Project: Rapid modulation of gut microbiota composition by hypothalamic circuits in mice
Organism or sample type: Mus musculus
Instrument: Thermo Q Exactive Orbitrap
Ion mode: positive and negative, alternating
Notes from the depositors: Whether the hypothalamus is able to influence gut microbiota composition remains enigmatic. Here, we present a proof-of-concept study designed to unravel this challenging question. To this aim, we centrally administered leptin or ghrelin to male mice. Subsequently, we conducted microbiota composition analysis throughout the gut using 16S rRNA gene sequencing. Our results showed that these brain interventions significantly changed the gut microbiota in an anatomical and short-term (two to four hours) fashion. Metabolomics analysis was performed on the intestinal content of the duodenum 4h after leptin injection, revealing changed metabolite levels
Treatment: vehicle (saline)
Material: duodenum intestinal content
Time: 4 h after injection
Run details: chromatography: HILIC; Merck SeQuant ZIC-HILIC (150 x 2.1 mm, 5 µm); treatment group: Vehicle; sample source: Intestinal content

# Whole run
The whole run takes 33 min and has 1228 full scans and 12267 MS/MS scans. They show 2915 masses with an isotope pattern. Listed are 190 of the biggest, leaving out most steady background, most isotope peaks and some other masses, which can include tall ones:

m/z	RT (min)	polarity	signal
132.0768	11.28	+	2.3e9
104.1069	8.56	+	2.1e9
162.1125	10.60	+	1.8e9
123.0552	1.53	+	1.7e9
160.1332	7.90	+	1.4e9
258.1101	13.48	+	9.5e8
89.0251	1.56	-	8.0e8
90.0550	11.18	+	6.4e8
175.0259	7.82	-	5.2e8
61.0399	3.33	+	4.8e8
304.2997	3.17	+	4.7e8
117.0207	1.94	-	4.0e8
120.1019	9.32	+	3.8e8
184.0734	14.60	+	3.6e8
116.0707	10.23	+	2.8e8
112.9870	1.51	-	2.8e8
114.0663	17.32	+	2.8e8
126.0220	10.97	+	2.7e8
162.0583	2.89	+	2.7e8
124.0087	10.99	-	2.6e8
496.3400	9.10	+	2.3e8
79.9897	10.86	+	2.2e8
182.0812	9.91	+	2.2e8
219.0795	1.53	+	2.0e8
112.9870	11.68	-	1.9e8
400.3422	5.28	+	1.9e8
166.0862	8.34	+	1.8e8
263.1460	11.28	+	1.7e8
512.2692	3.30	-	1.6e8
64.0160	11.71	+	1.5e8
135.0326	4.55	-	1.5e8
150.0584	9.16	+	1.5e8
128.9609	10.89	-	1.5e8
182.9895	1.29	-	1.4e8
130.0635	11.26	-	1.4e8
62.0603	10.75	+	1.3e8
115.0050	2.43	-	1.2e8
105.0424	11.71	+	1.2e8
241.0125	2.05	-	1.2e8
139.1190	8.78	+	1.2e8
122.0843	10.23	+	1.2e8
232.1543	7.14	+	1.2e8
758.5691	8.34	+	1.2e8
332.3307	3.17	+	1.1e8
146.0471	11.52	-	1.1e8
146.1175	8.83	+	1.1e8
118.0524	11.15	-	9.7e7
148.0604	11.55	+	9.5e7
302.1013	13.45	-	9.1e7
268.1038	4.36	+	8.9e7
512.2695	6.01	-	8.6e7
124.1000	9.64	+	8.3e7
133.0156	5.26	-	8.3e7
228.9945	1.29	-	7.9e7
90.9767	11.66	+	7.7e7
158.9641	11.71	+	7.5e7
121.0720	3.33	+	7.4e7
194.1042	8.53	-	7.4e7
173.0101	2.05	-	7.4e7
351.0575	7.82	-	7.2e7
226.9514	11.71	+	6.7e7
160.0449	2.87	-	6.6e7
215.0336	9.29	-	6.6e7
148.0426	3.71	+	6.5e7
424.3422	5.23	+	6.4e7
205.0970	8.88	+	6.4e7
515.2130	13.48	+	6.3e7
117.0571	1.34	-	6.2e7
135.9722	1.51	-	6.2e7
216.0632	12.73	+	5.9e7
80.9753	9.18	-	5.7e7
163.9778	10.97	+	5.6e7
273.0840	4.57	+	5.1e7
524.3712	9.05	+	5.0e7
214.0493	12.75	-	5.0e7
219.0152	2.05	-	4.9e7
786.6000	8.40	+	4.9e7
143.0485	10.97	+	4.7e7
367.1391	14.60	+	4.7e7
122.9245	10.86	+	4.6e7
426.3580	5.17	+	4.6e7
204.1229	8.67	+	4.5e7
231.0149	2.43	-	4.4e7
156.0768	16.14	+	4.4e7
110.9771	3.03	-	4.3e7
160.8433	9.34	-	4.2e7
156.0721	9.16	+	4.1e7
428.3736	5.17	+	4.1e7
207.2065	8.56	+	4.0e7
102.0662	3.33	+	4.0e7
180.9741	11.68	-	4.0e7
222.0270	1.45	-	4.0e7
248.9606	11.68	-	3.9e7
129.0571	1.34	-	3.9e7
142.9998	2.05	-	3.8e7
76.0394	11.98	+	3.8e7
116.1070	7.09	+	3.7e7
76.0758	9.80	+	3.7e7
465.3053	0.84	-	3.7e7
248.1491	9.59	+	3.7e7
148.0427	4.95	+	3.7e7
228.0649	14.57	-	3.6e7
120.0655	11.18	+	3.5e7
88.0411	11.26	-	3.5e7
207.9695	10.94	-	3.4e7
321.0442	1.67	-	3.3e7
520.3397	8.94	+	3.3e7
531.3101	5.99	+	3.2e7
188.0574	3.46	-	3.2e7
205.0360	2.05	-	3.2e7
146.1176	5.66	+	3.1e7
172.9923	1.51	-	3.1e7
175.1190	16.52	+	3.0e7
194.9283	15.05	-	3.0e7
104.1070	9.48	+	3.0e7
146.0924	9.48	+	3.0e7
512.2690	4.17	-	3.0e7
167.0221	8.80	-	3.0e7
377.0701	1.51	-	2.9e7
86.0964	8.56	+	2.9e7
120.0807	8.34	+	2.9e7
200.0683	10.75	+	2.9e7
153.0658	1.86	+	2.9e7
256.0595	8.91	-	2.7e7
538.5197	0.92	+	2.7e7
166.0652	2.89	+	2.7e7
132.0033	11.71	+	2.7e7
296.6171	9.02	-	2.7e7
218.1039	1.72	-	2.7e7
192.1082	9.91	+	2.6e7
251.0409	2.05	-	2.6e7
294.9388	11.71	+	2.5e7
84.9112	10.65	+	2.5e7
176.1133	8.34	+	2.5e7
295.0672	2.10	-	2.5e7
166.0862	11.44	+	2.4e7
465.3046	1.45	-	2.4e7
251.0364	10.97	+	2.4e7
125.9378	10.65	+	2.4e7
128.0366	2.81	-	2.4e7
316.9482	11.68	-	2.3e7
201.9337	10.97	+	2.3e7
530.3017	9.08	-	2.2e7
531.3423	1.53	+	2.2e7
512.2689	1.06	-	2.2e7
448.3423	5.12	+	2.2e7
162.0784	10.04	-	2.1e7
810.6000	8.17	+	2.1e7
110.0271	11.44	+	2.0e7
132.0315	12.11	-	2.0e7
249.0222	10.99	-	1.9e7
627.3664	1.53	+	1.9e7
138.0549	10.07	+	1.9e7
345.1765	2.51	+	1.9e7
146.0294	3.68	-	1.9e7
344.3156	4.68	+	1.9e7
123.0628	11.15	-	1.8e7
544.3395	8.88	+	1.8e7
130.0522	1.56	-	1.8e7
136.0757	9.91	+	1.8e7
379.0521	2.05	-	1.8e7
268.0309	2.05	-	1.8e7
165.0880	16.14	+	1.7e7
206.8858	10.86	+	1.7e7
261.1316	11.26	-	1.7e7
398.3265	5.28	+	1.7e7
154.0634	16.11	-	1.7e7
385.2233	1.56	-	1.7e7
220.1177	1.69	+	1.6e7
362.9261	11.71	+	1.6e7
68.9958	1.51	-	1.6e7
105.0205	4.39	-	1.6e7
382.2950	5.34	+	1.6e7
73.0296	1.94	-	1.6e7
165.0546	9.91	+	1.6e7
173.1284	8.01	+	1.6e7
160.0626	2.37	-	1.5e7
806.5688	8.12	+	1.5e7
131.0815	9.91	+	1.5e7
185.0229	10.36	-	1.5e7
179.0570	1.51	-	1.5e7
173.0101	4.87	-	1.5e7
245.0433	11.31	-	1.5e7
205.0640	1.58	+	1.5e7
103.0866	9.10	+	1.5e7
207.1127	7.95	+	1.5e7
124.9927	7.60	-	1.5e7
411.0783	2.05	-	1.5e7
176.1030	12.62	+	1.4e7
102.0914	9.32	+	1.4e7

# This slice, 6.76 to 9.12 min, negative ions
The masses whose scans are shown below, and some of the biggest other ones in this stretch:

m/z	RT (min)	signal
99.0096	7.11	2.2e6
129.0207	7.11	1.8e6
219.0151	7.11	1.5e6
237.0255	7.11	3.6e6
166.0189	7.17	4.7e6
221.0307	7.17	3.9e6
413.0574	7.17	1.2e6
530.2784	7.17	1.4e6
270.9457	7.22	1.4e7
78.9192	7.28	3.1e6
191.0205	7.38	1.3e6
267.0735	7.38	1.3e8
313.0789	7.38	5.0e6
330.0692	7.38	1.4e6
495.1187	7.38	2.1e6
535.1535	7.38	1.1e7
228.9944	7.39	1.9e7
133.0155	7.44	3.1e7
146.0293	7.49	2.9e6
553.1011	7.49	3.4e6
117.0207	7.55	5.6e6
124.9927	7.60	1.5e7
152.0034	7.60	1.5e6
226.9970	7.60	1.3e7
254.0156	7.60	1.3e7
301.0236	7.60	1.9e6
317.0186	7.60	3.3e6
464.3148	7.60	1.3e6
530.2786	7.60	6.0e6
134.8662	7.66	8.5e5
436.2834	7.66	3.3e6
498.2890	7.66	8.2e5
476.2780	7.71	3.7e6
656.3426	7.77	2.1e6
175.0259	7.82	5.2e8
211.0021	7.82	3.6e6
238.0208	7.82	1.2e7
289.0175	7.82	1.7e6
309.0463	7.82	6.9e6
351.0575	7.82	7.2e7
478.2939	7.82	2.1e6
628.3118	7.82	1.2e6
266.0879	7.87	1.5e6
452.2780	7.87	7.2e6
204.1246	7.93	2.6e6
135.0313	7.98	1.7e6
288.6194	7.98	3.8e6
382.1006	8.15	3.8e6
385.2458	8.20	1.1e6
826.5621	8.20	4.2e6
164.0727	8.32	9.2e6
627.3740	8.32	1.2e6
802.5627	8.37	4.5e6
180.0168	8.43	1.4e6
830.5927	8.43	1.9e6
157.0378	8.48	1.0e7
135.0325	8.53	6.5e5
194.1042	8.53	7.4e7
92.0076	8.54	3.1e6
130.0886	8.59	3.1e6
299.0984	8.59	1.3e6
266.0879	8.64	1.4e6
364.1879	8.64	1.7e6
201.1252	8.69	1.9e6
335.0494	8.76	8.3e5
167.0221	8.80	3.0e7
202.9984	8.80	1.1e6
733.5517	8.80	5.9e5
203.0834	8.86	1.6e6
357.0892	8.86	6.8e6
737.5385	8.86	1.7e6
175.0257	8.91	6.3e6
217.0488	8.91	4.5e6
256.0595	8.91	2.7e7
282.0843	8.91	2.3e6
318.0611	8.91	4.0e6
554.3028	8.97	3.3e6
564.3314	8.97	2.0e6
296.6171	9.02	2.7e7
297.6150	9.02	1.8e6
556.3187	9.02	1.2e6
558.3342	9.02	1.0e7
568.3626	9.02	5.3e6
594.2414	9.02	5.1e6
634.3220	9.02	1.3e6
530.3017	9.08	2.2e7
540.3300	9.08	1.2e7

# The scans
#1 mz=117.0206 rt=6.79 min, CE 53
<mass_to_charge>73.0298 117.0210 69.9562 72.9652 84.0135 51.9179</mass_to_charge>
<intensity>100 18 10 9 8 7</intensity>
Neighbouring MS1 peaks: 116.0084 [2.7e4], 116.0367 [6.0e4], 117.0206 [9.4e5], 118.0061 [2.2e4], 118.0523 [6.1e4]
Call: Mass differences fit CO2 to 73.0298. Fragments with one fitting formula: 73.0298 C3H5O2-.

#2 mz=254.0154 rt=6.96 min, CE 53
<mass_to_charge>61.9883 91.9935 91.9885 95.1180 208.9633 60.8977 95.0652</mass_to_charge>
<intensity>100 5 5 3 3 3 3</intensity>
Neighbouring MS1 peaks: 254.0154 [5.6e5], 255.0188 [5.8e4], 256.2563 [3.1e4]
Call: Ranked ion formulas (unconfirmed): C7H12NO5S2-, score 0.13.

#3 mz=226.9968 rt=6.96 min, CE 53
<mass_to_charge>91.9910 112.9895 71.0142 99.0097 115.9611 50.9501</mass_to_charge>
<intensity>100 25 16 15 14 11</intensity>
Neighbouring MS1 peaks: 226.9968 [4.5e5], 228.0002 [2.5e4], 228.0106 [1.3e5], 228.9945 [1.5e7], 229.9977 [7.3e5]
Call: Fragments with one fitting formula: 71.0142 C3H3O2-. Ranked ion formulas (unconfirmed): C6H8ClO7-, score 0.09.

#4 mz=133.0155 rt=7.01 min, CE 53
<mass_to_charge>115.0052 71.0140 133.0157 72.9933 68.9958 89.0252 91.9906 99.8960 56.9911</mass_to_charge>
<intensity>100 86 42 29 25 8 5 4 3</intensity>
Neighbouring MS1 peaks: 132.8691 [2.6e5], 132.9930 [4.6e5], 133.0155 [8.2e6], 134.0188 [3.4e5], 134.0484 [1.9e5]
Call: Ion formula probably C5HN4O-. A better scan would help confirm this.

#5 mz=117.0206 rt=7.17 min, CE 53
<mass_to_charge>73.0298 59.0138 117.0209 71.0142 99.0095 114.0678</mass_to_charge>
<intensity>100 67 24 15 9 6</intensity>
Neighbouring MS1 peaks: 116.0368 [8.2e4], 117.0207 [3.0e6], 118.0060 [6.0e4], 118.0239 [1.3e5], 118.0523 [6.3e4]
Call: Mass differences fit CO2 to 73.0298, CH2O2 to 71.0142. Fragments with one fitting formula: 73.0298 C3H5O2-, 71.0142 C3H3O2-, 59.0138 C2H3O2-.

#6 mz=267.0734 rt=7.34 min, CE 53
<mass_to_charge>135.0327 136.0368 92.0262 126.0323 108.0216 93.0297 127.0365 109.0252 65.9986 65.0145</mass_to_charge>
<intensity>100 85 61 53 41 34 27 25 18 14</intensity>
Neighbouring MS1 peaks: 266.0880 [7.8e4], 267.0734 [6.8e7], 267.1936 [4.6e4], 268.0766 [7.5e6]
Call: Likely Inosine, O=c1nc[nH]c2c1ncn2C1OC(CO)C(O)C1O (C10H12N4O5, [M-H]-). Likely class: Purine nucleosides.
Candidates for C10H12N4O5 [M-H]-, with the chance of each:
  0.72 Inosine, O=c1nc[nH]c2c1ncn2C1OC(CO)C(O)C1O
  0.04 2-(hydroxymethyl)-5-(7H-purin-6-yloxy)oxolane-3,4-diol, OCC1OC(Oc2ncnc3nc[nH]c23)C(O)C1O
  0.24 other
Assigned peaks:
  65.0145 C3HN2-
  65.9986 C3NO-
  92.0262 C4H2N3- (C6H9NO5 lost)
  108.0216 C6H4O2-•
  126.0323 C6H6O3-•
  135.0327 C7H5NO2-•

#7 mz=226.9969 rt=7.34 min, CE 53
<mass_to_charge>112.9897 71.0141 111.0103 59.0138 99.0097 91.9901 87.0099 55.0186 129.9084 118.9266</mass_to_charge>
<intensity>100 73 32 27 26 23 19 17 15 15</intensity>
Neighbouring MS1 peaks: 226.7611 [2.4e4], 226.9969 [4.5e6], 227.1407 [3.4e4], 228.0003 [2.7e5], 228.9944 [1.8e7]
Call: Reads as magnesium adduct ion (MgC8H8O4Cl-).

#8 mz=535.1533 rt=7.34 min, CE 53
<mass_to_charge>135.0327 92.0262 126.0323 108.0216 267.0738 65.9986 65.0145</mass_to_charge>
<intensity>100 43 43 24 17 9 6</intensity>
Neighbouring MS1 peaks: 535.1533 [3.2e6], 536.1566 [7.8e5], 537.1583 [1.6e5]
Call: Comes out with scan 6, and the two masses fit one molecule, C10H12N4O5, as [M-H]- there and [2M-H]- here. That would make the ion C20H23N8O10-.
Assigned peaks:
  65.0145 C3HN2-
  65.9986 C3NO-
  92.0262 C4H2N3-
  108.0216 C6H4O2-•
  126.0323 C6H6O3-•
  135.0327 C7H5NO2-•
  267.0738 C10H11N4O5-

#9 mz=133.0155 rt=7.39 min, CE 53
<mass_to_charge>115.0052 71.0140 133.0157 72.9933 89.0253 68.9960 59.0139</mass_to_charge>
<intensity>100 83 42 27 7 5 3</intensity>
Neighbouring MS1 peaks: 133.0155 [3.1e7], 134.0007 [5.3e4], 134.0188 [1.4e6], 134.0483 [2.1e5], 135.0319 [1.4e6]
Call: Ion formula probably C5HN4O-. A better scan would help confirm this.

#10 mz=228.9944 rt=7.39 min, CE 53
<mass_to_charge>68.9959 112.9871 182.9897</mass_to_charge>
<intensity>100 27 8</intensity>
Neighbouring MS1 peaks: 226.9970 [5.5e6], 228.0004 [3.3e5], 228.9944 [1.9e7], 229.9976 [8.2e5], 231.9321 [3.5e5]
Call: Ion formula probably C4H3F6O4-.
Assigned peaks:
  68.9959 CF3- (C3H3F3O4 lost)
  182.9897 C3HF6O2- (CH2O2 lost)

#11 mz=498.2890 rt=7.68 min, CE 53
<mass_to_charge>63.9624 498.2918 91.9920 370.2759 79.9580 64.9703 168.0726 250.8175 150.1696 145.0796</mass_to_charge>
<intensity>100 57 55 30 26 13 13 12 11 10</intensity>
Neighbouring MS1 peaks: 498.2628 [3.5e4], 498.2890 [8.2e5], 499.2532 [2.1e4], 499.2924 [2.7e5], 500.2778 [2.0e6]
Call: Ion formula probably C26H44NO6S-. Likely class: Steroids and steroid derivatives.
Assigned peaks:
  64.9703 HO2S-
  370.2759 C24H36NO2-
  498.2918 C26H44NO6S- precursor

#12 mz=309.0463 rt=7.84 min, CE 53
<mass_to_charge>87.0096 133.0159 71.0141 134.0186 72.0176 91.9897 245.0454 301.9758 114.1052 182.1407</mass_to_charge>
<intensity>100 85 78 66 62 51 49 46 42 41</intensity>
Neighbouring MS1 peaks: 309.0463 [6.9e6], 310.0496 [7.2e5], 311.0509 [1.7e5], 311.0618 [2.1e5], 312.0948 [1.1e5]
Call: Ion formula probably C10H13O11-. A better scan would help confirm this. Some main peaks are unassigned, so the spectrum may be mixed.

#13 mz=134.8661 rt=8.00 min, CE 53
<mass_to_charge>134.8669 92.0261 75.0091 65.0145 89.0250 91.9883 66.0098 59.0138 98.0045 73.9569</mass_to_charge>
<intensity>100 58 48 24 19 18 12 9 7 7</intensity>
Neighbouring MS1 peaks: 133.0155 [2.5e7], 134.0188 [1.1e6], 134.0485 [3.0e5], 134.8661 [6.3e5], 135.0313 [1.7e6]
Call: Not annotated. The spectrum may be mixed.

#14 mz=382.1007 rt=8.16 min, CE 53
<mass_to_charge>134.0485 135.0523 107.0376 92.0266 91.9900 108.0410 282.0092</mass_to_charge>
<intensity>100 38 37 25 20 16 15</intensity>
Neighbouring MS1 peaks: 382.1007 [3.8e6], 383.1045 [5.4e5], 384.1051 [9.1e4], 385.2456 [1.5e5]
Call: C14H16N5O8-; most likely C14H17N5O8 as [M-H]-. No structure assigned.
Assigned peaks:
  92.0266 C6H4O-•
  107.0376 C6H5NO-•
  134.0485 C7H6N2O-•

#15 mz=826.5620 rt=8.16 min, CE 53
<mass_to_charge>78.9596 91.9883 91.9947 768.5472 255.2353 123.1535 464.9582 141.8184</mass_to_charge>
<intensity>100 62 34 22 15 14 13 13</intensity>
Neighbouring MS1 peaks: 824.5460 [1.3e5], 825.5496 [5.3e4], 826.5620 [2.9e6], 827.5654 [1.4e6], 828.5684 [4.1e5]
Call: Ion formula probably C45H81NO10P-. A better scan would help confirm this.

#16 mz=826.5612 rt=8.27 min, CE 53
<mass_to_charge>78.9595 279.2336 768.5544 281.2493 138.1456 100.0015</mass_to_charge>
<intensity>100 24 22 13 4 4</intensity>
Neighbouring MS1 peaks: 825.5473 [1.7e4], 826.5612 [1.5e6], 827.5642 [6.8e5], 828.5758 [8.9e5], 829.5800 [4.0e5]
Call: Ion formula probably C45H81NO10P-. A better scan would help confirm this.
Assigned peaks:
  78.9595 O3P-
  279.2336 C18H31O2-
  281.2493 C18H33O2-
  768.5544 C43H79NO8P- (C2H2O2 lost)

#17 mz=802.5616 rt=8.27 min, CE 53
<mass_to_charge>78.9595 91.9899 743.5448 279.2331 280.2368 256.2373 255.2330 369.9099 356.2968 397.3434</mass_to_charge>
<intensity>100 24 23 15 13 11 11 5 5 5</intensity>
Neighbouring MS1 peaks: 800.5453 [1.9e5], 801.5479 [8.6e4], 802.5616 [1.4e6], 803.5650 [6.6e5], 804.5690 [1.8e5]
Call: C43H81NO10P-; most likely C42H80NO8P as [M+HCOO]-. No structure assigned. Likely class: Glycerophospholipids. A better scan would help confirm this.
Assigned peaks:
  78.9595 O3P-
  255.2330 C16H31O2-
  279.2331 C18H31O2-
  356.2968 C24H38NO-

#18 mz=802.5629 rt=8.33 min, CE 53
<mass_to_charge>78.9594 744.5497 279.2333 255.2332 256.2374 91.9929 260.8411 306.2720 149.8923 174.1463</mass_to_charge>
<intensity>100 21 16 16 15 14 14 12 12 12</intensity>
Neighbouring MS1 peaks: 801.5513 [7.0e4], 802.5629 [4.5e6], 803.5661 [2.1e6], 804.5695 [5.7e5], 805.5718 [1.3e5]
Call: C43H81NO10P-; most likely C42H80NO8P as [M+HCOO]-. No structure assigned. Likely class: Glycerophospholipids. A better scan would help confirm this.
Assigned peaks:
  78.9594 O3P-
  255.2332 C16H31O2-
  279.2333 C18H31O2-

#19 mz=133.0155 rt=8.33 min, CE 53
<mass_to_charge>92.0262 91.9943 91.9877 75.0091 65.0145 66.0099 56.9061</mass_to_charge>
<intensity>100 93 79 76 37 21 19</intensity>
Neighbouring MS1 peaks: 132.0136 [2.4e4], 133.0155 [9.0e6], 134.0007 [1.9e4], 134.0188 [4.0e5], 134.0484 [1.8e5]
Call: Ion formula probably C5HN4O-. A better scan would help confirm this. Some main peaks are unassigned, so the spectrum may be mixed.

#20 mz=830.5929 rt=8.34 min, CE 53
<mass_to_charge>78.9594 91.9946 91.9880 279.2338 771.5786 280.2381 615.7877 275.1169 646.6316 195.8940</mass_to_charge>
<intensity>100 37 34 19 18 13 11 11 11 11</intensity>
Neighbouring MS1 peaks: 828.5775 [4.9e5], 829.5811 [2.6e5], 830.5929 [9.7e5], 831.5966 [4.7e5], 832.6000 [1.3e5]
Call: Ion formula probably C45H85NO10P-. A better scan would help confirm this.
Assigned peaks:
  78.9594 O3P-
  275.1169 C15H17NO4-•
  279.2338 C18H31O2-
  771.5786 C43H82NO8P-•

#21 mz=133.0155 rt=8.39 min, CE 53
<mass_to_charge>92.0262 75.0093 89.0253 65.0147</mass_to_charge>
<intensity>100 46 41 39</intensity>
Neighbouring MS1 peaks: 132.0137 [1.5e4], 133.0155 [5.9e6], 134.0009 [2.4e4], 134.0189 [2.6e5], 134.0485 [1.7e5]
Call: Ion formula probably C5HN4O-. Some main peaks are unassigned, so the spectrum may be mixed.

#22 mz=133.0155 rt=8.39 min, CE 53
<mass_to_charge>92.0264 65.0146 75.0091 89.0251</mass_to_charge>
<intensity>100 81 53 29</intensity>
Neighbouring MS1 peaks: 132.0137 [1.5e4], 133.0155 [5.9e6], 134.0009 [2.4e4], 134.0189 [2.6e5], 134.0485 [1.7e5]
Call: Ion formula probably C5HN4O-. Some main peaks are unassigned, so the spectrum may be mixed.

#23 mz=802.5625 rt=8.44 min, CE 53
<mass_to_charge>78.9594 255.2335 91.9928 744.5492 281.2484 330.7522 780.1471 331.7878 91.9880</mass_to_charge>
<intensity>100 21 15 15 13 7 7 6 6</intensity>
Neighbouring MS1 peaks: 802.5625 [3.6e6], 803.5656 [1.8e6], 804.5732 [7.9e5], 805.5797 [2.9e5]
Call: C43H81NO10P-; most likely C42H80NO8P as [M+HCOO]-. No structure assigned. Likely class: Glycerophospholipids. A better scan would help confirm this.
Assigned peaks:
  78.9594 O3P-
  255.2335 C16H31O2-
  281.2484 C18H33O2-

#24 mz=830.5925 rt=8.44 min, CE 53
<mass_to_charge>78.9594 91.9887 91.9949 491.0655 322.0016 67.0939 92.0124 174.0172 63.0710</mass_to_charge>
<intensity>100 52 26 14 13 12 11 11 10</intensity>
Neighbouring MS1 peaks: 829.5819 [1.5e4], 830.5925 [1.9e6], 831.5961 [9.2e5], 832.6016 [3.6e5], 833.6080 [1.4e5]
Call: Ion formula probably C45H85NO10P-. A better scan would help confirm this.
Assigned peaks:
  78.9594 O3P-
  174.0172 C2H9NO6P-

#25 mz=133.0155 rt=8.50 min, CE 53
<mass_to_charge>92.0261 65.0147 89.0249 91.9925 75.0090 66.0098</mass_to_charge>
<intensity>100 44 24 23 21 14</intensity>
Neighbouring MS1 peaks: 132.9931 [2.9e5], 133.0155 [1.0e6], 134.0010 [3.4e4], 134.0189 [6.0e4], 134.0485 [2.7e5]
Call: Ion formula probably C5HN4O-. Some main peaks are unassigned, so the spectrum may be mixed.

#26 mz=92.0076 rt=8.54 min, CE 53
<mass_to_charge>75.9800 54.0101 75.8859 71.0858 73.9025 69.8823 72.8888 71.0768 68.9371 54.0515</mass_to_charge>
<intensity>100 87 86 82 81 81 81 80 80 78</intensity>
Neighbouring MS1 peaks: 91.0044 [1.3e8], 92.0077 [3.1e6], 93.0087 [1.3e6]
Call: Likely inorganic or metal-containing ion.

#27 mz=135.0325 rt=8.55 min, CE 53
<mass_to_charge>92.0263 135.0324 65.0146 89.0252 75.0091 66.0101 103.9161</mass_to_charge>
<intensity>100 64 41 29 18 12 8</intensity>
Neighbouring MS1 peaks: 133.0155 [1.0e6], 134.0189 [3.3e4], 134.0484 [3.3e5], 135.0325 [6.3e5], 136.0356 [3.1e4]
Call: Mass differences fit HNCO to 92.0263.

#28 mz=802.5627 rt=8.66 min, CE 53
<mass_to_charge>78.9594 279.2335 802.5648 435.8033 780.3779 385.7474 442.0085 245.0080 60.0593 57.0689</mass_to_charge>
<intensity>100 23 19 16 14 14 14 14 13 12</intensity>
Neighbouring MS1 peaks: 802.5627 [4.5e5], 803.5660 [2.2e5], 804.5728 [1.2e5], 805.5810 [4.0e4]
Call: C43H81NO10P-; most likely C42H80NO8P as [M+HCOO]-. No structure assigned. Likely class: Glycerophospholipids. A better scan would help confirm this.
Assigned peaks:
  78.9594 O3P-
  245.0080 C5H10O9P-
  279.2335 C18H31O2-
  802.5648 C43H81NO10P- precursor

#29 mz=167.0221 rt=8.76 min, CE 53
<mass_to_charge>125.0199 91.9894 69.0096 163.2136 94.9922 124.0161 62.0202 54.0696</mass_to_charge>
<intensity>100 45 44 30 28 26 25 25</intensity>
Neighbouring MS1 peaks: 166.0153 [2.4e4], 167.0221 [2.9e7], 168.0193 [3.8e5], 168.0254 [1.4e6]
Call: Mass differences fit HNCO to 124.0161, C2H5NO2 to 91.9894. Fragments with one fitting formula: 69.0096 C2HN2O-.

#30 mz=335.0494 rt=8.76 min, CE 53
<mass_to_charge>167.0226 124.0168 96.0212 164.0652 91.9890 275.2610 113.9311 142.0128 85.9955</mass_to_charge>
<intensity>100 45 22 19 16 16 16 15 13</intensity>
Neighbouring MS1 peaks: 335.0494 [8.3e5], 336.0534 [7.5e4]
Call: The ion is C10H7N8O6-.
Assigned peaks:
  96.0212 C3H2N3O-

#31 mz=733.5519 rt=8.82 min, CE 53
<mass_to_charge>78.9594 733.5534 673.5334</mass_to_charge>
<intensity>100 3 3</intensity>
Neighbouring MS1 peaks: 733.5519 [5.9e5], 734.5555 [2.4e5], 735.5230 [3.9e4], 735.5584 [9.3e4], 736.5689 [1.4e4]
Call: [M+HCOO]- of SM 33:1;O2, C38H77N2O6P.
Assigned peaks:
  78.9594 O3P-
  733.5534 C39H78N2O8P- precursor

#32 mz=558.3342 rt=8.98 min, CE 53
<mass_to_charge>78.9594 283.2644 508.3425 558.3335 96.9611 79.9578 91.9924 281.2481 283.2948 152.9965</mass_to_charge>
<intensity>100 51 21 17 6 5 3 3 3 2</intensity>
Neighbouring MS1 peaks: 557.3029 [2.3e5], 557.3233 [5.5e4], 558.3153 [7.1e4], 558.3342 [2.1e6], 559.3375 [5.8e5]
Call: Tentatively the lipid LPC 18:0 (C26H54NO7P, [M+Cl]-).
Assigned peaks:
  283.2644 C18H35O2-
  558.3335 C26H54ClNO7P- precursor

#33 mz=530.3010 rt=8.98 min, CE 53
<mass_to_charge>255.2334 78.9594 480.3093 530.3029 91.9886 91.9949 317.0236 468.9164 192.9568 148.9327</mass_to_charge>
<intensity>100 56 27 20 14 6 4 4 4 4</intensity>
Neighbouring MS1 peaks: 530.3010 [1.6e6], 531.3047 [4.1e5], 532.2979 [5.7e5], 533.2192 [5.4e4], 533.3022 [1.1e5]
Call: Probably LPC 16:0, C24H50NO7P, as [M+Cl]-.
Assigned peaks:
  255.2334 C16H31O2-
  530.3029 C24H50ClNO7P- precursor

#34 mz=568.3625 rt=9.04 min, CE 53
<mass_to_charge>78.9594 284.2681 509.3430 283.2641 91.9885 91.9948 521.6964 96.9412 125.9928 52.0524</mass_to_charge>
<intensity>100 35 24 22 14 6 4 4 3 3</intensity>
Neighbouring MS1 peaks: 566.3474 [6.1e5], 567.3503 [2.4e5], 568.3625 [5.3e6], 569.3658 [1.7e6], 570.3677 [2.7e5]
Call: Appears at about the same time as scan 32, and the two masses fit one molecule, C26H54NO7P, as [M+Cl]- there and [M+HCOO]- here. Probably LPC 18:0, C26H54NO7P, as [M+HCOO]-.
Assigned peaks:
  78.9594 O3P-
  283.2641 C18H35O2-

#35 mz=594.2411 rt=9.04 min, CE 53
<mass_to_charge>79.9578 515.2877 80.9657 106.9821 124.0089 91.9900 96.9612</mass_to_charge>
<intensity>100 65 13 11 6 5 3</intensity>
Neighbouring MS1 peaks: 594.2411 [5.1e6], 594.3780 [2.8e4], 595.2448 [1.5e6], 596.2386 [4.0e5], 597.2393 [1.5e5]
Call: C26H44NO10S2-; most likely C26H45NO10S2 as [M-H]-. No structure assigned. Likely class: Steroids and steroid derivatives.
Candidates for C26H45NO10S2 [M-H]-, with the chance of each:
  0.08 3-Sulfocholyltaurine, CC(CCC(=O)NCCS(=O)(=O)O)C1CCC2C3C(O)CC4CC(OS(=O)(=O)O)CCC4(C)C3CC(O)C12C
  0.06 CC(CCC(=O)NCCS(=O)(=O)O)C1CCC2C3C(OS(=O)(=O)O)C(O)C4CC(O)CCC4(C)C3CCC12C
  0.86 other
Assigned peaks:
  80.9657 HO3S-
  515.2877 C26H43O10- (HNS2 lost)

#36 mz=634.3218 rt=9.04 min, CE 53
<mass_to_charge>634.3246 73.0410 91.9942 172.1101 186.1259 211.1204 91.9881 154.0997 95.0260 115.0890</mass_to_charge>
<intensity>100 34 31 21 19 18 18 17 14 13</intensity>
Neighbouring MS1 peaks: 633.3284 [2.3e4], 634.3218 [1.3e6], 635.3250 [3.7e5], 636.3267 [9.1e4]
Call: Fragments with one fitting formula: 73.0410 C2H5N2O-.

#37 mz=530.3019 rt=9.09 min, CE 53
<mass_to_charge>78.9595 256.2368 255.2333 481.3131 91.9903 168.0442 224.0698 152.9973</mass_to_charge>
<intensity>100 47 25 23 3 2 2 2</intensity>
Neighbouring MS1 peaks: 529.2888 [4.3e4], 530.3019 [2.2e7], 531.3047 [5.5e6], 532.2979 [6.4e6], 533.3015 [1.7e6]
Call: Tentatively the lipid LPC 16:0 (C24H50NO7P, [M+Cl]-).
Assigned peaks:
  255.2333 C16H31O2-

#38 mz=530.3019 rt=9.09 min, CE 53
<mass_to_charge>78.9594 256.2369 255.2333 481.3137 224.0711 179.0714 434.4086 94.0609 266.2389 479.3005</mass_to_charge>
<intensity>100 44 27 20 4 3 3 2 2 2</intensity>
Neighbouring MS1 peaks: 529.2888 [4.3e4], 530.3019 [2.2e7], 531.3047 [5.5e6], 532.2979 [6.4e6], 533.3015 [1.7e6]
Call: Tentatively the lipid LPC 16:0 (C24H50NO7P, [M+Cl]-).
Assigned peaks:
  255.2333 C16H31O2-

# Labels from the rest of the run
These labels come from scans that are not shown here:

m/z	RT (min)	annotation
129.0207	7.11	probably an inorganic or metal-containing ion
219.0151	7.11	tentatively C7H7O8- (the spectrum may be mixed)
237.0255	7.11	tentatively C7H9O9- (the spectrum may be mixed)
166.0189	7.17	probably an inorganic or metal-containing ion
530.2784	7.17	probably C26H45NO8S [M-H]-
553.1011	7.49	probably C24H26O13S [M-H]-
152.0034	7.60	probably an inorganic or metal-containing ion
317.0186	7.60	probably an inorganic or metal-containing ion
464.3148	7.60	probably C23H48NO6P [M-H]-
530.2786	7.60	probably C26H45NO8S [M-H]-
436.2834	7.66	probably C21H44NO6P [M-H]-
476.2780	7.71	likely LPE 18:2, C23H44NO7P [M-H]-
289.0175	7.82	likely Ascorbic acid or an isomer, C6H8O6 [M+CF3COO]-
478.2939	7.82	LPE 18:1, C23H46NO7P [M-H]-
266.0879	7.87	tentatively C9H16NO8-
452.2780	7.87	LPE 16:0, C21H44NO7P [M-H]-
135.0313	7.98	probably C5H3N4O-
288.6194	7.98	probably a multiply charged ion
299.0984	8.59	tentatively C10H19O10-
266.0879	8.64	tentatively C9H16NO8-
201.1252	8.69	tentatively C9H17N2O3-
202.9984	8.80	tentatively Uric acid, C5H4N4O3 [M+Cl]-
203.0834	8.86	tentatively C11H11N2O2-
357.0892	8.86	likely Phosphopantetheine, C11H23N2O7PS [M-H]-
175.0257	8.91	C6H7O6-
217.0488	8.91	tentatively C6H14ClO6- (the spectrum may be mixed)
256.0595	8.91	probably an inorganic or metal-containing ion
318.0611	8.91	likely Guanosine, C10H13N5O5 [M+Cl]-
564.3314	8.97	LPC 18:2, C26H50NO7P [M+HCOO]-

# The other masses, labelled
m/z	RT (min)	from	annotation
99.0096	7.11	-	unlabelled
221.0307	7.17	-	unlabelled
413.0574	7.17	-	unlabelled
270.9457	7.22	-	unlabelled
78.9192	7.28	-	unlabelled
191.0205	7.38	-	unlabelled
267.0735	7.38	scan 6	likely Inosine, C10H12N4O5 [M-H]-
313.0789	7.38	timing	probably [M+HCOO]- of the molecule that gives 267.0735 (likely Inosine)
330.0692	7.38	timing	probably [M+NO3]- of the molecule that gives 267.0735 (likely Inosine)
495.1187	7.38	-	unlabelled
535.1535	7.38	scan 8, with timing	probably [2M-H]- of the molecule that gives 267.0735 (likely Inosine)
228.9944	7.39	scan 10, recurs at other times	tentatively C4H3F6O4- (perhaps background, or a peak's tail)
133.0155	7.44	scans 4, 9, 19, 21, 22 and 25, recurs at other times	tentatively C5HN4O- (perhaps background, or a peak's tail)
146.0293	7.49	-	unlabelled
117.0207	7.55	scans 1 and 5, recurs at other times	unlabelled (perhaps background, or a peak's tail)
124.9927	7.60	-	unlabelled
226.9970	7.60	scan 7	probably a magnesium adduct ion
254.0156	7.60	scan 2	unlabelled
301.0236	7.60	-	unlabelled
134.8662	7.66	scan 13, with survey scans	probably an isotope peak of 132.8691
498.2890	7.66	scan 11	tentatively C26H44NO6S-
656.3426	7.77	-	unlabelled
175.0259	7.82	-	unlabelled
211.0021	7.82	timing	probably [M+Cl]- of the molecule that gives 289.0175 (likely Ascorbic acid or an isomer)
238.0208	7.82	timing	probably [M+NO3]- of the molecule that gives 289.0175 (likely Ascorbic acid or an isomer)
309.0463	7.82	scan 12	tentatively C10H13O11- (the spectrum may be mixed)
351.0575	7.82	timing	probably [2M-H]- of the molecule that gives 289.0175 (likely Ascorbic acid or an isomer)
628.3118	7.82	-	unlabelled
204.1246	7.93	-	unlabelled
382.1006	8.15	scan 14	probably C14H17N5O8 [M-H]-
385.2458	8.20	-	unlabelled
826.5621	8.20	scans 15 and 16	tentatively C45H81NO10P-
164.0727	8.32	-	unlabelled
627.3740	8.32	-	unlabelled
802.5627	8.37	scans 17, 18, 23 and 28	probably C42H80NO8P [M+HCOO]-
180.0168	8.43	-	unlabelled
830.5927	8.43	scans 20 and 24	tentatively C45H85NO10P-
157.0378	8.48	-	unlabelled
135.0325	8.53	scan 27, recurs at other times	unlabelled (perhaps background, or a peak's tail)
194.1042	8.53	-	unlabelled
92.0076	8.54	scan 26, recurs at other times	probably an inorganic or metal-containing ion (perhaps background, or a peak's tail)
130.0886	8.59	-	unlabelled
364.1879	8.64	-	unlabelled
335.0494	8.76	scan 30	C10H7N8O6-
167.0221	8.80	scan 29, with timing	probably [M-H]- of the molecule that gives 202.9984 (tentatively Uric acid)
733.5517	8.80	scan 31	SM 33:1;O2, C38H77N2O6P [M+HCOO]-
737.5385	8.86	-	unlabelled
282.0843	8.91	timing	probably [M-H]- of the molecule that gives 318.0611 (likely Guanosine)
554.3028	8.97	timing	probably [M+Cl]- of the molecule that gives 564.3314 (LPC 18:2)
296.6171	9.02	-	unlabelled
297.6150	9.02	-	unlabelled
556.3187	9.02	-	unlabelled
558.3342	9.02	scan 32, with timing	probably [M+Cl]- of the molecule that gives 568.3626 (likely LPC 18:0)
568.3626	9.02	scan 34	likely LPC 18:0, C26H54NO7P [M+HCOO]-
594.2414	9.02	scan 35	probably C26H45NO10S2 [M-H]-
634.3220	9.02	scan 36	unlabelled
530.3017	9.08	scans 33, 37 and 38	likely LPC 16:0, C24H50NO7P [M+Cl]-
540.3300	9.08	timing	probably [M+HCOO]- of the molecule that gives 530.3017 (likely LPC 16:0)

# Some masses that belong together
- At 7.38 min, 4 masses probably come from one molecule, likely Inosine (C10H12N4O5): 267.0735 [M-H]-, 313.0789 [M+HCOO]-, 330.0692 [M+NO3]- and 535.1535 [2M-H]-.
- At 7.82 min, 4 masses probably come from one molecule, likely Ascorbic acid or an isomer (C6H8O6): 289.0175 [M+CF3COO]-, 211.0021 [M+Cl]-, 238.0208 [M+NO3]- and 351.0575 [2M-H]-.
- At 8.80 min, 2 masses probably come from one molecule, tentatively Uric acid (C5H4N4O3): 202.9984 [M+Cl]- and 167.0221 [M-H]-.
- At 8.91 min, 2 masses probably come from one molecule, likely Guanosine (C10H13N5O5): 318.0611 [M+Cl]- and 282.0843 [M-H]-.
- At 8.97 min, 2 masses probably come from one molecule, LPC 18:2 (C26H50NO7P): 564.3314 [M+HCOO]- and 554.3028 [M+Cl]-.
- At 9.02 min, 2 masses probably come from one molecule, likely LPC 18:0 (C26H54NO7P): 568.3626 [M+HCOO]- and 558.3342 [M+Cl]-.
- At 9.08 min, 2 masses probably come from one molecule, likely LPC 16:0 (C24H50NO7P): 530.3017 [M+Cl]- and 540.3300 [M+HCOO]-.